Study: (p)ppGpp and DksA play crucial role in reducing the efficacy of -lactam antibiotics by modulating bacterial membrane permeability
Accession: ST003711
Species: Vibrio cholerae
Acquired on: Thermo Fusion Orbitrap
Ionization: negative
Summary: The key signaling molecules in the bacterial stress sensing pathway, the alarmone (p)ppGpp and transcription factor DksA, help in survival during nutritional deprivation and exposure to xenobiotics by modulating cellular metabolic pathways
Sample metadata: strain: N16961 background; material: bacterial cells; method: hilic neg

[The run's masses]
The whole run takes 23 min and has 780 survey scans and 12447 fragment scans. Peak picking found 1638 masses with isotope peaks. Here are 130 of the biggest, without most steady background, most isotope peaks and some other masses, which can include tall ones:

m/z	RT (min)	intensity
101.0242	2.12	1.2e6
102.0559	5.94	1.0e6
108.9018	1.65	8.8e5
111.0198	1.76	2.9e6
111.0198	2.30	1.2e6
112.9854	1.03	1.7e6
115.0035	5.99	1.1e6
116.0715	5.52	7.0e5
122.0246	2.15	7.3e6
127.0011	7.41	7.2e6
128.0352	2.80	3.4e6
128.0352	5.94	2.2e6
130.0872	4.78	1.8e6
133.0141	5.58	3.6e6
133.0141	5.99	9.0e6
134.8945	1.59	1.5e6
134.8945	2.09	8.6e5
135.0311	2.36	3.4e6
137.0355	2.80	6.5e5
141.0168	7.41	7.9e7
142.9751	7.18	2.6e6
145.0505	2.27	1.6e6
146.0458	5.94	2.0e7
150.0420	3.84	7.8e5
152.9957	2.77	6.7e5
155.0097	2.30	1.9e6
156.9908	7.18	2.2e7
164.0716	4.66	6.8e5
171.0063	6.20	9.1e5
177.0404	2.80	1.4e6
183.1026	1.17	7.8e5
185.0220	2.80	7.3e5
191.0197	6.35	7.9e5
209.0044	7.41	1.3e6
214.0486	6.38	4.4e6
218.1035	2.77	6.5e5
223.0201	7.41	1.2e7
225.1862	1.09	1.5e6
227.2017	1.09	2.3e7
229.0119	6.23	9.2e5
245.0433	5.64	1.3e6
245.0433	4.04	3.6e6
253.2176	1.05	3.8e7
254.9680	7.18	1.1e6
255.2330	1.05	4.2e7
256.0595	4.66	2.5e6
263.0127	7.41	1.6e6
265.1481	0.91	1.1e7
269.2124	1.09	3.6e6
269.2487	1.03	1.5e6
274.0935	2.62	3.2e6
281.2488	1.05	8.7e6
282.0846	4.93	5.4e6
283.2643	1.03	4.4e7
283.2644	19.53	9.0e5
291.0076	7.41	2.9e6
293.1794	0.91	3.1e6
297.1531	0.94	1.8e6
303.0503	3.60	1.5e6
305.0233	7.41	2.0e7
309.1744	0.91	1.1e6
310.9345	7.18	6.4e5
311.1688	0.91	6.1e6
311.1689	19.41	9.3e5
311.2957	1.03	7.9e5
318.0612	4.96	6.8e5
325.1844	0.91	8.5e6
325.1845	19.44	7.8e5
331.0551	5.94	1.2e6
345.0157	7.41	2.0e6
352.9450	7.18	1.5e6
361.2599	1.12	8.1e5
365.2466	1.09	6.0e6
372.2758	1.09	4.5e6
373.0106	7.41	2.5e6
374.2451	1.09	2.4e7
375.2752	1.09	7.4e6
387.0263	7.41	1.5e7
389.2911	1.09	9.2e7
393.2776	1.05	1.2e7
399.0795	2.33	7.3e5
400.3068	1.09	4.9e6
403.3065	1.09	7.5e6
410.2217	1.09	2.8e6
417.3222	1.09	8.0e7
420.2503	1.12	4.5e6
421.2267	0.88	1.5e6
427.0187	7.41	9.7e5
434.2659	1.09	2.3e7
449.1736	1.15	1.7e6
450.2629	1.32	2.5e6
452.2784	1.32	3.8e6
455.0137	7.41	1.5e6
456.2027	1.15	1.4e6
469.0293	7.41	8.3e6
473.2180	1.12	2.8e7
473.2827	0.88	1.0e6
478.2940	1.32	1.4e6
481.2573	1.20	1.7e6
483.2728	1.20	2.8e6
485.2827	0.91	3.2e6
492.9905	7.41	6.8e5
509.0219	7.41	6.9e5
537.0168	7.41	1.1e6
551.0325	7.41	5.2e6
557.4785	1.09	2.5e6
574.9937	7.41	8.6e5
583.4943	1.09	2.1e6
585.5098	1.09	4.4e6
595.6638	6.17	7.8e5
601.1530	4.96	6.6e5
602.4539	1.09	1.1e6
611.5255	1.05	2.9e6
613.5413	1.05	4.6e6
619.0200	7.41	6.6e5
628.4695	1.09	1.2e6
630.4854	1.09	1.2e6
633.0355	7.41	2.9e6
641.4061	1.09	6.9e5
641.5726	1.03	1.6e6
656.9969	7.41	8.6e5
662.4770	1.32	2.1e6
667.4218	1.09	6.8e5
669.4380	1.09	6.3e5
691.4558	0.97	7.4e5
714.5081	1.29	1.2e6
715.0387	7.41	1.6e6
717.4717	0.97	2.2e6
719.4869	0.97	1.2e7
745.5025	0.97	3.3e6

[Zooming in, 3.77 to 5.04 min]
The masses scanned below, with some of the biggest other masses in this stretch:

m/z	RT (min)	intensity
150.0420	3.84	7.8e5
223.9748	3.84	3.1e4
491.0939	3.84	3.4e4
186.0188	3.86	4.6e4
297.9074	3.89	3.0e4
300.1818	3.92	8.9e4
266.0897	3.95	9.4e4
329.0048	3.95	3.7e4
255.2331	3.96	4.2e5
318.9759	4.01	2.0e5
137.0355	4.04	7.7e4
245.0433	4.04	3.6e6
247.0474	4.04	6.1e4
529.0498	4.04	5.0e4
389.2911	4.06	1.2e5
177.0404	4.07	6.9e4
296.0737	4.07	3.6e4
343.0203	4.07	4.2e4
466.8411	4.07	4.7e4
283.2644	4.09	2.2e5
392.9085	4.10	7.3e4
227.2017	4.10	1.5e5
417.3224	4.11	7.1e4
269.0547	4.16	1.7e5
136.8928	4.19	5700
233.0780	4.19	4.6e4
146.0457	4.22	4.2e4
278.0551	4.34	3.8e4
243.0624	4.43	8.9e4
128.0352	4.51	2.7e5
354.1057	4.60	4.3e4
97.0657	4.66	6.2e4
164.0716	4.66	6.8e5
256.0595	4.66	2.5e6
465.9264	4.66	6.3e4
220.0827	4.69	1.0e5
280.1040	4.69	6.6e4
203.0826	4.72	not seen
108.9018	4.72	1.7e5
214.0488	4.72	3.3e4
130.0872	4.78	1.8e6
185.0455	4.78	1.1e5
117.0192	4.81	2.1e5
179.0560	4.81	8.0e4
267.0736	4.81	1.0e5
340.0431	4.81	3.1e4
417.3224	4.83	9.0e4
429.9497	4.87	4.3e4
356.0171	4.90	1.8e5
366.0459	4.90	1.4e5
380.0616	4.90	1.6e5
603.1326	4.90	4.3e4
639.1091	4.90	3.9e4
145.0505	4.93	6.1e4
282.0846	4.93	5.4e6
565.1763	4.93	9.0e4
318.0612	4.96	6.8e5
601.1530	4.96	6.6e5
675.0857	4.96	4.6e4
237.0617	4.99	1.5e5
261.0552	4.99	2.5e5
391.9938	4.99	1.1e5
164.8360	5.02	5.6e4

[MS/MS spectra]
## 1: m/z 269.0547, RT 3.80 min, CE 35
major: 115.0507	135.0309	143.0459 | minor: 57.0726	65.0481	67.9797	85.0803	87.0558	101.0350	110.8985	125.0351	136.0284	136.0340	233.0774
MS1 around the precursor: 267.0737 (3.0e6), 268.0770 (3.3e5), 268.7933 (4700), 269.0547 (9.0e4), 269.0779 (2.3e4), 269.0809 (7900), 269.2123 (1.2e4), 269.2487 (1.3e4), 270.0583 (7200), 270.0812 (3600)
Ion C8H14ClN2O6-, likely [M+Cl]- of C8H14N2O6; structure open. This scan alone may not settle the call.
Ranked candidates for C8H14N2O6 [M+Cl]-: O=CNCC(=O)NC1OC(CO)C(O)C1O (0.22) | O=CNCC(=O)NC1OCC(O)C(O)C1O (in silico) (0.09) | NC(=O)CN(C=O)C1OC(CO)C(O)C1O (0.05) | something else (0.64)
Peaks: 233.0774 C8H13N2O6- | 143.0459 C5H7N2O3- | 125.0351 C5H5N2O2- | 115.0507 C4H7N2O2- | 101.0350 C3H5N2O2- | 87.0558 C3H7N2O-

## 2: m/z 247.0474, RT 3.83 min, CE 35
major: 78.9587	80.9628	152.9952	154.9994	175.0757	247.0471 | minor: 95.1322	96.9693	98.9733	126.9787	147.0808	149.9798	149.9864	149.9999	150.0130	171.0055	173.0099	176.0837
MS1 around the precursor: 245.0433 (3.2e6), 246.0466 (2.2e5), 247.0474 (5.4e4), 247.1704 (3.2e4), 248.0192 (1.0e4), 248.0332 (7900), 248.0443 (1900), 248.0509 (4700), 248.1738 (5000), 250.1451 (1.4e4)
Ion formula probably C8H12N2O5P-.

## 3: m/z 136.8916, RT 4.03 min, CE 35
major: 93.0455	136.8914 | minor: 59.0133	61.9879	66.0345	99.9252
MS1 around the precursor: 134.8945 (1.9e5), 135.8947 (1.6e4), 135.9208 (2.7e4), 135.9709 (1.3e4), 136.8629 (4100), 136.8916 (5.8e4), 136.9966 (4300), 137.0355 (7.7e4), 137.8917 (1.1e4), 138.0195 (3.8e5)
No annotation. The spectrum may be mixed.

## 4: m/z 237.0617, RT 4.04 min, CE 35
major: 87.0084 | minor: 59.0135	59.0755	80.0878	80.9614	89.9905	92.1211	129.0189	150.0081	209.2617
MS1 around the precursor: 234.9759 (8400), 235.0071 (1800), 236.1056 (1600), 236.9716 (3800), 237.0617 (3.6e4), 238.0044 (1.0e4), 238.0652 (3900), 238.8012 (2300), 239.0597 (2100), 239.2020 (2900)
Ion C8H13O8-, likely [M-H]- of C8H14O8; structure open. This scan alone may not settle the call.
Ranked candidates for C8H14O8 [M-H]-: O=C(O)C(=O)CC(O)C(O)C(O)C(O)CO (0.37) | 3-Deoxy-manno-oct-2-ulosonic acid, O=C(O)C1(O)CC(O)C(O)C(C(O)CO)O1 (0.25) | 1,2,3,6,7,8-hexahydroxyoctane-4,5-dione, O=C(C(=O)C(O)C(O)CO)C(O)C(O)CO (0.06) | something else (0.32)
Peaks: 129.0189 C5H5O4- | 87.0084 C3H3O3- | 59.0135 C2H3O2-

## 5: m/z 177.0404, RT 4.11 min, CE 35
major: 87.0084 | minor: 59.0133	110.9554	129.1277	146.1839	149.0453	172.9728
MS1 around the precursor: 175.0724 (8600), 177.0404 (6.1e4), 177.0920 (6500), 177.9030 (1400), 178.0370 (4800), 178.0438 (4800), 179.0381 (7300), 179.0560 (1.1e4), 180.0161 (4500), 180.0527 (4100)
Ion C6H9O6-, likely [M-H]- of C6H10O6; structure open.
Ranked candidates for C6H10O6 [M-H]-: 2-keto-3-deoxy-d-gluconic acid, O=C(O)C(=O)CC(O)C(O)CO (0.47) | Glucosone, O=CC(=O)C(O)C(O)C(O)CO (0.15) | 2,4-dihydroxy-5-(hydroxymethyl)oxolane-2-carboxylic acid, O=C(O)C1(O)CC(O)C(CO)O1 (0.06) | something else (0.32)
Peaks: 149.0453 C5H9O5- | 87.0084 C3H3O3- | 59.0133 C2H3O2-

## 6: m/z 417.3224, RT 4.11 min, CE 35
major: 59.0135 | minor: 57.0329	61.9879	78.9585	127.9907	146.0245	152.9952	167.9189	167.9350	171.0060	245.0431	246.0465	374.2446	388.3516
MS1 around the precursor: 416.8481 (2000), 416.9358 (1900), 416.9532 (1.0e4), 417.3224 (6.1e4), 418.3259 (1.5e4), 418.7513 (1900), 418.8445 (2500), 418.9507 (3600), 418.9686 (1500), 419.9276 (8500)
Ion formula probably C23H45O6-. This scan alone may not settle the call.
Peaks: 59.0135 C2H3O2-

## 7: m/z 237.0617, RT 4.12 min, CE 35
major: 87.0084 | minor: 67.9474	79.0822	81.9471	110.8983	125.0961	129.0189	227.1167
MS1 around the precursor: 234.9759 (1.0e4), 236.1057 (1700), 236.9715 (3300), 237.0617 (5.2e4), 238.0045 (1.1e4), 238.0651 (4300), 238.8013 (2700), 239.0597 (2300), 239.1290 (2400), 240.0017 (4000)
Ion C8H13O8-, likely [M-H]- of C8H14O8; structure open.
Peaks: 129.0189 C5H5O4- | 87.0084 C3H3O3-

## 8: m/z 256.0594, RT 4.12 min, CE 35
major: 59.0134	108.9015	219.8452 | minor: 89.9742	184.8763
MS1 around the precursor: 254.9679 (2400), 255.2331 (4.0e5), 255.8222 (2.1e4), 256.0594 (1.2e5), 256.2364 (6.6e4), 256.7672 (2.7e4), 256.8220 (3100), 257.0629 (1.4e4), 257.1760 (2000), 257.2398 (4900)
Reads as inorganic or metal-containing ion.

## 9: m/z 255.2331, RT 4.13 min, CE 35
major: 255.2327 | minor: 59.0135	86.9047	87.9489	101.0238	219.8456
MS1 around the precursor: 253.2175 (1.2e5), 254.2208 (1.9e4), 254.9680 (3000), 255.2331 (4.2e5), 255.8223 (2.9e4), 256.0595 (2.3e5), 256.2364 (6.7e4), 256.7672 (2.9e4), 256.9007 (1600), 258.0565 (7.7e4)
Ion formula C16H31O2-; adduct and structure open.

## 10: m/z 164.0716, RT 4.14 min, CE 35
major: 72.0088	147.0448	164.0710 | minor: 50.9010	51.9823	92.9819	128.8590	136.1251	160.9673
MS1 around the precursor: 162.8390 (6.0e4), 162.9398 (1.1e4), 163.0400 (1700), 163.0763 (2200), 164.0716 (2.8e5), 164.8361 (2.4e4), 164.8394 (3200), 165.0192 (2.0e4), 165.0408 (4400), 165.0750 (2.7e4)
[M-H]- of C9H11NO2; best candidate, uncertain: Phenylalanine, NC(Cc1ccccc1)C(=O)O. Likely class: Carboxylic acids and derivatives.
Ranked candidates for C9H11NO2 [M-H]-: Phenylalanine, NC(Cc1ccccc1)C(=O)O (0.62) | something else (0.38)
Peaks: 164.0710 C9H10NO2- precursor | 147.0448 C9H7O2- | 72.0088 C2H2NO2-

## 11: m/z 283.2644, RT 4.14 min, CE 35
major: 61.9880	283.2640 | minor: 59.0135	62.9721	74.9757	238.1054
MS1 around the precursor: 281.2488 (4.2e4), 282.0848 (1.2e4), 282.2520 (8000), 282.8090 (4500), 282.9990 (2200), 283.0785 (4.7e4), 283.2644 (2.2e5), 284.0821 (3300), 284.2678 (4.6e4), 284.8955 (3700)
Ion formula probably C18H35O2-.

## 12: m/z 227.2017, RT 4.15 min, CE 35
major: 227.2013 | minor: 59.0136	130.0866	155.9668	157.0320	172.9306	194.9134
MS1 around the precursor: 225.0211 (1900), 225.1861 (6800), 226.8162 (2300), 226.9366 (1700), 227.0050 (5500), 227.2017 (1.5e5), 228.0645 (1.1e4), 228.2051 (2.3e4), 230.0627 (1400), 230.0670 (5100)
Ion C14H27O2-, likely [M-H]- of C14H28O2; structure open.

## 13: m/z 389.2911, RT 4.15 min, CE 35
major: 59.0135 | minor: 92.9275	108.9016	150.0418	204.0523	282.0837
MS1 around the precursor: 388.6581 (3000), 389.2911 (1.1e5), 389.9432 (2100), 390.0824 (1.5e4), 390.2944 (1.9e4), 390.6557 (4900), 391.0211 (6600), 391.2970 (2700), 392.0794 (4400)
Ion formula probably C21H41O6-.
Peaks: 59.0135 C2H3O2-

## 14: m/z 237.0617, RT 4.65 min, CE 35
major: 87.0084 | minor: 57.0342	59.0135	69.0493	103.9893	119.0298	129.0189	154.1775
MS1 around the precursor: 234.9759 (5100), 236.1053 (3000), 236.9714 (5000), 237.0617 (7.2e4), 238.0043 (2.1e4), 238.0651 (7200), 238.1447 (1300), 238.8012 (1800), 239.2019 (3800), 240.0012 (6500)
[M-H]- of C8H14O8; best candidate, uncertain: O=C(O)C(=O)CC(O)C(O)C(O)C(O)CO.
Ranked candidates for C8H14O8 [M-H]-: O=C(O)C(=O)CC(O)C(O)C(O)C(O)CO (0.52) | 3-Deoxy-manno-oct-2-ulosonic acid, O=C(O)C1(O)CC(O)C(O)C(C(O)CO)O1 (0.26) | something else (0.22)
Peaks: 129.0189 C5H5O4- | 87.0084 C3H3O3- | 57.0342 C3H5O-

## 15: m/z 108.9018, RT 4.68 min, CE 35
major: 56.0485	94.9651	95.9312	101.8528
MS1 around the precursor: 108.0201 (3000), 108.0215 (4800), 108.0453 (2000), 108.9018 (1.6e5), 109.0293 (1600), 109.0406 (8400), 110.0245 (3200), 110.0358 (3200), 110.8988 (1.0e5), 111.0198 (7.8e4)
Reads as inorganic or metal-containing ion.

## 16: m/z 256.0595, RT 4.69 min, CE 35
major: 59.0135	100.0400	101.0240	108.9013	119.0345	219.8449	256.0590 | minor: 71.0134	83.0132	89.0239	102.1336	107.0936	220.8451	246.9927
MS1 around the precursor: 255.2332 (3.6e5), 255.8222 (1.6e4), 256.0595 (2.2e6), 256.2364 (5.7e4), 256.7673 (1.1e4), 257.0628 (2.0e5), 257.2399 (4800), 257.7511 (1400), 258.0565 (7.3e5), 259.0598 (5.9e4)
Ion C8H15ClNO6-, likely [M+Cl]- of C8H15NO6; structure open. Likely class: Organooxygen compounds.
Peaks: 256.0590 C8H15ClNO6- precursor | 119.0345 C4H7O4- | 101.0240 C4H5O3- | 100.0400 C4H6NO2- | 89.0239 C3H5O3- | 83.0132 C4H3O2- | 71.0134 C3H3O2- | 59.0135 C2H3O2-

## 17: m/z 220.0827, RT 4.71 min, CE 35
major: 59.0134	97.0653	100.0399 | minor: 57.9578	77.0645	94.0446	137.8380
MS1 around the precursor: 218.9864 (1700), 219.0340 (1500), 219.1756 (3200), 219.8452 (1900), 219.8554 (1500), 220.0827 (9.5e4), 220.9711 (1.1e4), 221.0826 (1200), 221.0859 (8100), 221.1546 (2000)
Elutes with scan 16, and the two masses fit one molecule, C8H15NO6, as [M+Cl]- there and [M-H]- here. The ion is then C8H14NO6-.
Ranked candidates for C8H15NO6 [M-H]-: N-acetylglucosamine, CC(=O)NC1C(O)OC(CO)C(O)C1O (0.26) | N-Acetyl-D-Mannosamine, CC(=O)NC(C=O)C(O)C(O)C(O)CO (0.04) | something else (0.70)
Peaks: 100.0399 C4H6NO2- | 97.0653 C6H9O- | 59.0134 C2H3O2-

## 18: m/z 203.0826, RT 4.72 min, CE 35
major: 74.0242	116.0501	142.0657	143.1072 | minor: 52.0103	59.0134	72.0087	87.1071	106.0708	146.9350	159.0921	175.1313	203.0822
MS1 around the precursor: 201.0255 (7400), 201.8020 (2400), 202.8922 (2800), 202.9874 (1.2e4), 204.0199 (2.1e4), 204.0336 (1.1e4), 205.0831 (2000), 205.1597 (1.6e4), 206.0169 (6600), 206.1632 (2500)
Formula C11H12N2O2, ion [M-H]-. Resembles Tryptophan (NC(Cc1c[nH]c2ccccc12)C(=O)O) but not peak for peak; possibly an isomer. Belongs to Organoheterocyclic compounds > Indoles and derivatives.
Peaks: 203.0822 C11H11N2O2- precursor | 159.0921 C10H11N2- | 142.0657 C10H8N- | 116.0501 C8H6N- | 74.0242 C2H4NO2- | 72.0087 C2H2NO2-

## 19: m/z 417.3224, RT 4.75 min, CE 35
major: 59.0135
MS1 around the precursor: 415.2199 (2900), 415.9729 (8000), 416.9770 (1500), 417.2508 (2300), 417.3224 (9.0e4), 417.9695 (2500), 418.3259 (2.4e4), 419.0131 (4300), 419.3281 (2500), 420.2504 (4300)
Ion formula probably C23H45O6-.
Peaks: 59.0135 C2H3O2-

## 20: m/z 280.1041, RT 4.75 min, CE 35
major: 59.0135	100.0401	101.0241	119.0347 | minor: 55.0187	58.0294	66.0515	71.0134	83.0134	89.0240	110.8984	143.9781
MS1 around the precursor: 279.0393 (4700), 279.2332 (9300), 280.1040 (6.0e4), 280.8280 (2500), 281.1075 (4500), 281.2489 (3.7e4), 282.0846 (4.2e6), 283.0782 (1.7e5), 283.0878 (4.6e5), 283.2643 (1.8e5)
Ion formula C10H18NO8-; adduct and structure open.
Peaks: 119.0347 C4H7O4- | 101.0241 C4H5O3- | 100.0401 C4H6NO2- | 89.0240 C3H5O3- | 83.0134 C4H3O2- | 71.0134 C3H3O2- | 59.0135 C2H3O2- | 58.0294 C2H4NO-

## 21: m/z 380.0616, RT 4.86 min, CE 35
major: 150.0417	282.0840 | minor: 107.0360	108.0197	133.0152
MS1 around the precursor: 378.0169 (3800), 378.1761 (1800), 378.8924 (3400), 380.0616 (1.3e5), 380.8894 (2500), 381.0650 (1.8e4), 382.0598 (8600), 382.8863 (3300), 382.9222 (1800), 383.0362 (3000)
Formula C10H16N5O9P ([M-H]-), rings plus double bonds: 6. No structure assigned.
Peaks: 282.0840 C10H12N5O5- | 150.0417 C5H4N5O-

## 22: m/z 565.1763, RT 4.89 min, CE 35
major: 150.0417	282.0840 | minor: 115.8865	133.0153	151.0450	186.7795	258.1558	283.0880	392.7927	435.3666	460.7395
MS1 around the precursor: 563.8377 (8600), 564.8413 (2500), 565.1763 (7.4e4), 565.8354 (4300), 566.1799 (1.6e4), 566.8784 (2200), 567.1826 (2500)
Ion formula C20H25N10O10-; adduct and structure open.
Peaks: 150.0417 C5H4N5O-

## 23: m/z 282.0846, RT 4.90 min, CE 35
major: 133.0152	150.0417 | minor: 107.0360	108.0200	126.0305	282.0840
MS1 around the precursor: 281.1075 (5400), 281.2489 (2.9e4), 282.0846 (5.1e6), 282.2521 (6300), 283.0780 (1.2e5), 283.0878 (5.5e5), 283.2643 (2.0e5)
Neutral formula C10H13N5O5 ([M-H]-); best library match Guanosine, SMILES Nc1nc(=O)c2ncn(C3OC(CO)C(O)C3O)c2[nH]1. (Nucleosides, nucleotides, and analogues / Purine nucleosides).
Peaks: 282.0840 C10H12N5O5- precursor | 150.0417 C5H4N5O- (*n1cnc2c(=O)nc(N)[nH]c21) | 126.0305 C4H4N3O2- | 108.0200 C4H2N3O- | 107.0360 C4H3N4-

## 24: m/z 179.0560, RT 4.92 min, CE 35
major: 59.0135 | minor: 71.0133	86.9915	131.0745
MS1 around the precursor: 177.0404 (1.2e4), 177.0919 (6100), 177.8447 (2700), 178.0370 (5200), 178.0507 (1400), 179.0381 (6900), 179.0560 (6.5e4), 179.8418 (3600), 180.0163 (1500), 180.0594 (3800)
Ion formula C6H11O6-; adduct and structure open. Possibly formed in the source.
Peaks: 71.0133 C3H3O2- | 59.0135 C2H3O2-

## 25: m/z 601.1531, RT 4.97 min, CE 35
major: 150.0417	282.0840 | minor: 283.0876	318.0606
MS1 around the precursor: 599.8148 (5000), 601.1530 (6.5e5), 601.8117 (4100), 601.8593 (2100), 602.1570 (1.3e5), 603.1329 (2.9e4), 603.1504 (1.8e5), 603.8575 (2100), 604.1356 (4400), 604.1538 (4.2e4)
Ion formula C20H26ClN10O10-; adduct and structure open. Another ion of the same compound would help confirm this.
Peaks: 150.0417 C5H4N5O-

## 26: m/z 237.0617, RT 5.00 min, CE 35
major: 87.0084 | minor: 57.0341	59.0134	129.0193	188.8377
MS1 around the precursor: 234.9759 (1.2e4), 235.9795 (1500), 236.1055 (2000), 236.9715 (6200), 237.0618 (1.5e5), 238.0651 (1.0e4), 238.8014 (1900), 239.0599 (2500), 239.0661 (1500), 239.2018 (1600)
Ion formula C8H13O8-; adduct and structure open.
Ranked candidates for C8H14O8 [M-H]-: 3-Deoxy-manno-oct-2-ulosonic acid, O=C(O)C1(O)CC(O)C(O)C(C(O)CO)O1 (0.31) | O=C(O)C(=O)CC(O)C(O)C(O)C(O)CO (0.25) | something else (0.44)
Peaks: 129.0193 C5H5O4- | 87.0084 C3H3O3- | 59.0134 C2H3O2- | 57.0341 C3H5O-

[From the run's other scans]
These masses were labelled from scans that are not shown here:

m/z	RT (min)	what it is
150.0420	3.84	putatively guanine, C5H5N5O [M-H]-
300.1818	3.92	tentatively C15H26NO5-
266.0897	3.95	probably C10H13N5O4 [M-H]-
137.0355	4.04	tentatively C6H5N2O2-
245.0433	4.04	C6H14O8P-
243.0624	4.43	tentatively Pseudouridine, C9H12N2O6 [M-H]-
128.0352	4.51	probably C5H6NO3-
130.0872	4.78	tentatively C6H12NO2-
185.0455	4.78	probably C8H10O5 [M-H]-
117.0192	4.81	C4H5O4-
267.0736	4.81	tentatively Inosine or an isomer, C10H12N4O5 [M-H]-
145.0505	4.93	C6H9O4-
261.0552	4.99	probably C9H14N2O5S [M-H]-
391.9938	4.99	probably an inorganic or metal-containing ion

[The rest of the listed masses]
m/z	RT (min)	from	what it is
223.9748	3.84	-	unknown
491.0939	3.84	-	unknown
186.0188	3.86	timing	probably [M+Cl]- of the molecule that gives 150.0420 (putatively guanine)
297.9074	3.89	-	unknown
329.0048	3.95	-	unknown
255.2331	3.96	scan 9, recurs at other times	probably C16H31O2- (perhaps background, or a peak's tail)
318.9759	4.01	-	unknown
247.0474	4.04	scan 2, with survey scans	probably an isotope peak of 245.0433, and not the ion that its scan alone suggests
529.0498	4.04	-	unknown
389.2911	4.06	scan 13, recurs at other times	tentatively C21H41O6- (perhaps background, or a peak's tail)
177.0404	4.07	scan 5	probably C6H10O6 [M-H]-
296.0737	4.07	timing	probably [M+NO3]- of the molecule that gives 269.0547 (C8H14N2O6)
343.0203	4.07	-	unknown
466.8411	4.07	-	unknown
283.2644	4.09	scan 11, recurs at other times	tentatively C18H35O2- (perhaps background, or a peak's tail)
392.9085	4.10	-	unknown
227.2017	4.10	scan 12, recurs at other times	probably C14H28O2 [M-H]- (perhaps background, or a peak's tail)
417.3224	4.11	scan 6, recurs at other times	tentatively C23H45O6- (perhaps background, or a peak's tail)
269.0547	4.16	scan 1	probably C8H14N2O6 [M+Cl]-
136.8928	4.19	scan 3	unknown
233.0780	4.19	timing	probably [M-H]- of the molecule that gives 269.0547 (C8H14N2O6)
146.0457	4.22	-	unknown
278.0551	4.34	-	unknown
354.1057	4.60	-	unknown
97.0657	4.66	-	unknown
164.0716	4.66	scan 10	tentatively Phenylalanine, C9H11NO2 [M-H]-
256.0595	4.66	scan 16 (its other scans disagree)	probably C8H15NO6 [M+Cl]-
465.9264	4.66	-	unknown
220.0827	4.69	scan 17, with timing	probably [M-H]- of the molecule that gives 256.0595 (C8H15NO6)
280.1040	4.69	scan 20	C10H18NO8-
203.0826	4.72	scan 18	tentatively Tryptophan or an isomer, C11H12N2O2 [M-H]- (not in the survey scan, so doubtful)
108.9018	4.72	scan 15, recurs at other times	probably an inorganic or metal-containing ion (perhaps background, or a peak's tail)
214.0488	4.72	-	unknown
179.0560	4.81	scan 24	C6H11O6-
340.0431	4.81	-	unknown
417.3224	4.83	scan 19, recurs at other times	tentatively C23H45O6- (perhaps background, or a peak's tail)
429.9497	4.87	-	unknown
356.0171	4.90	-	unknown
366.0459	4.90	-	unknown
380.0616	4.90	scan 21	probably C10H16N5O9P [M-H]-
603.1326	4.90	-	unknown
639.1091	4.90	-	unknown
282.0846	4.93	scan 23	putatively Guanosine, C10H13N5O5 [M-H]-
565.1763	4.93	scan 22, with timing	probably [2M-H]- of the molecule that gives 282.0846 (putatively Guanosine)
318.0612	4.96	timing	probably [M+Cl]- of the molecule that gives 282.0846 (putatively Guanosine)
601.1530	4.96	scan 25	probably C20H26ClN10O10-
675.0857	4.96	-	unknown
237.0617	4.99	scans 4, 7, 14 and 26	tentatively O=C(O)C(=O)CC(O)C(O)C(O)C(O)CO, C8H14O8 [M-H]-
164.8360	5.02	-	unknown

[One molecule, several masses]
- At 3.84 min, 2 masses probably come from one molecule, putatively guanine (C5H5N5O): 150.0420 [M-H]- and 186.0188 [M+Cl]-.
- At 4.16 min, 3 masses probably come from one molecule, C8H14N2O6: 269.0547 [M+Cl]-, 233.0780 [M-H]- and 296.0737 [M+NO3]-.
- At 4.66 min, 2 masses probably come from one molecule, C8H15NO6: 256.0595 [M+Cl]- and 220.0827 [M-H]-.
- At 4.93 min, 3 masses probably come from one molecule, putatively Guanosine (C10H13N5O5): 282.0846 [M-H]-, 318.0612 [M+Cl]- and 565.1763 [2M-H]-.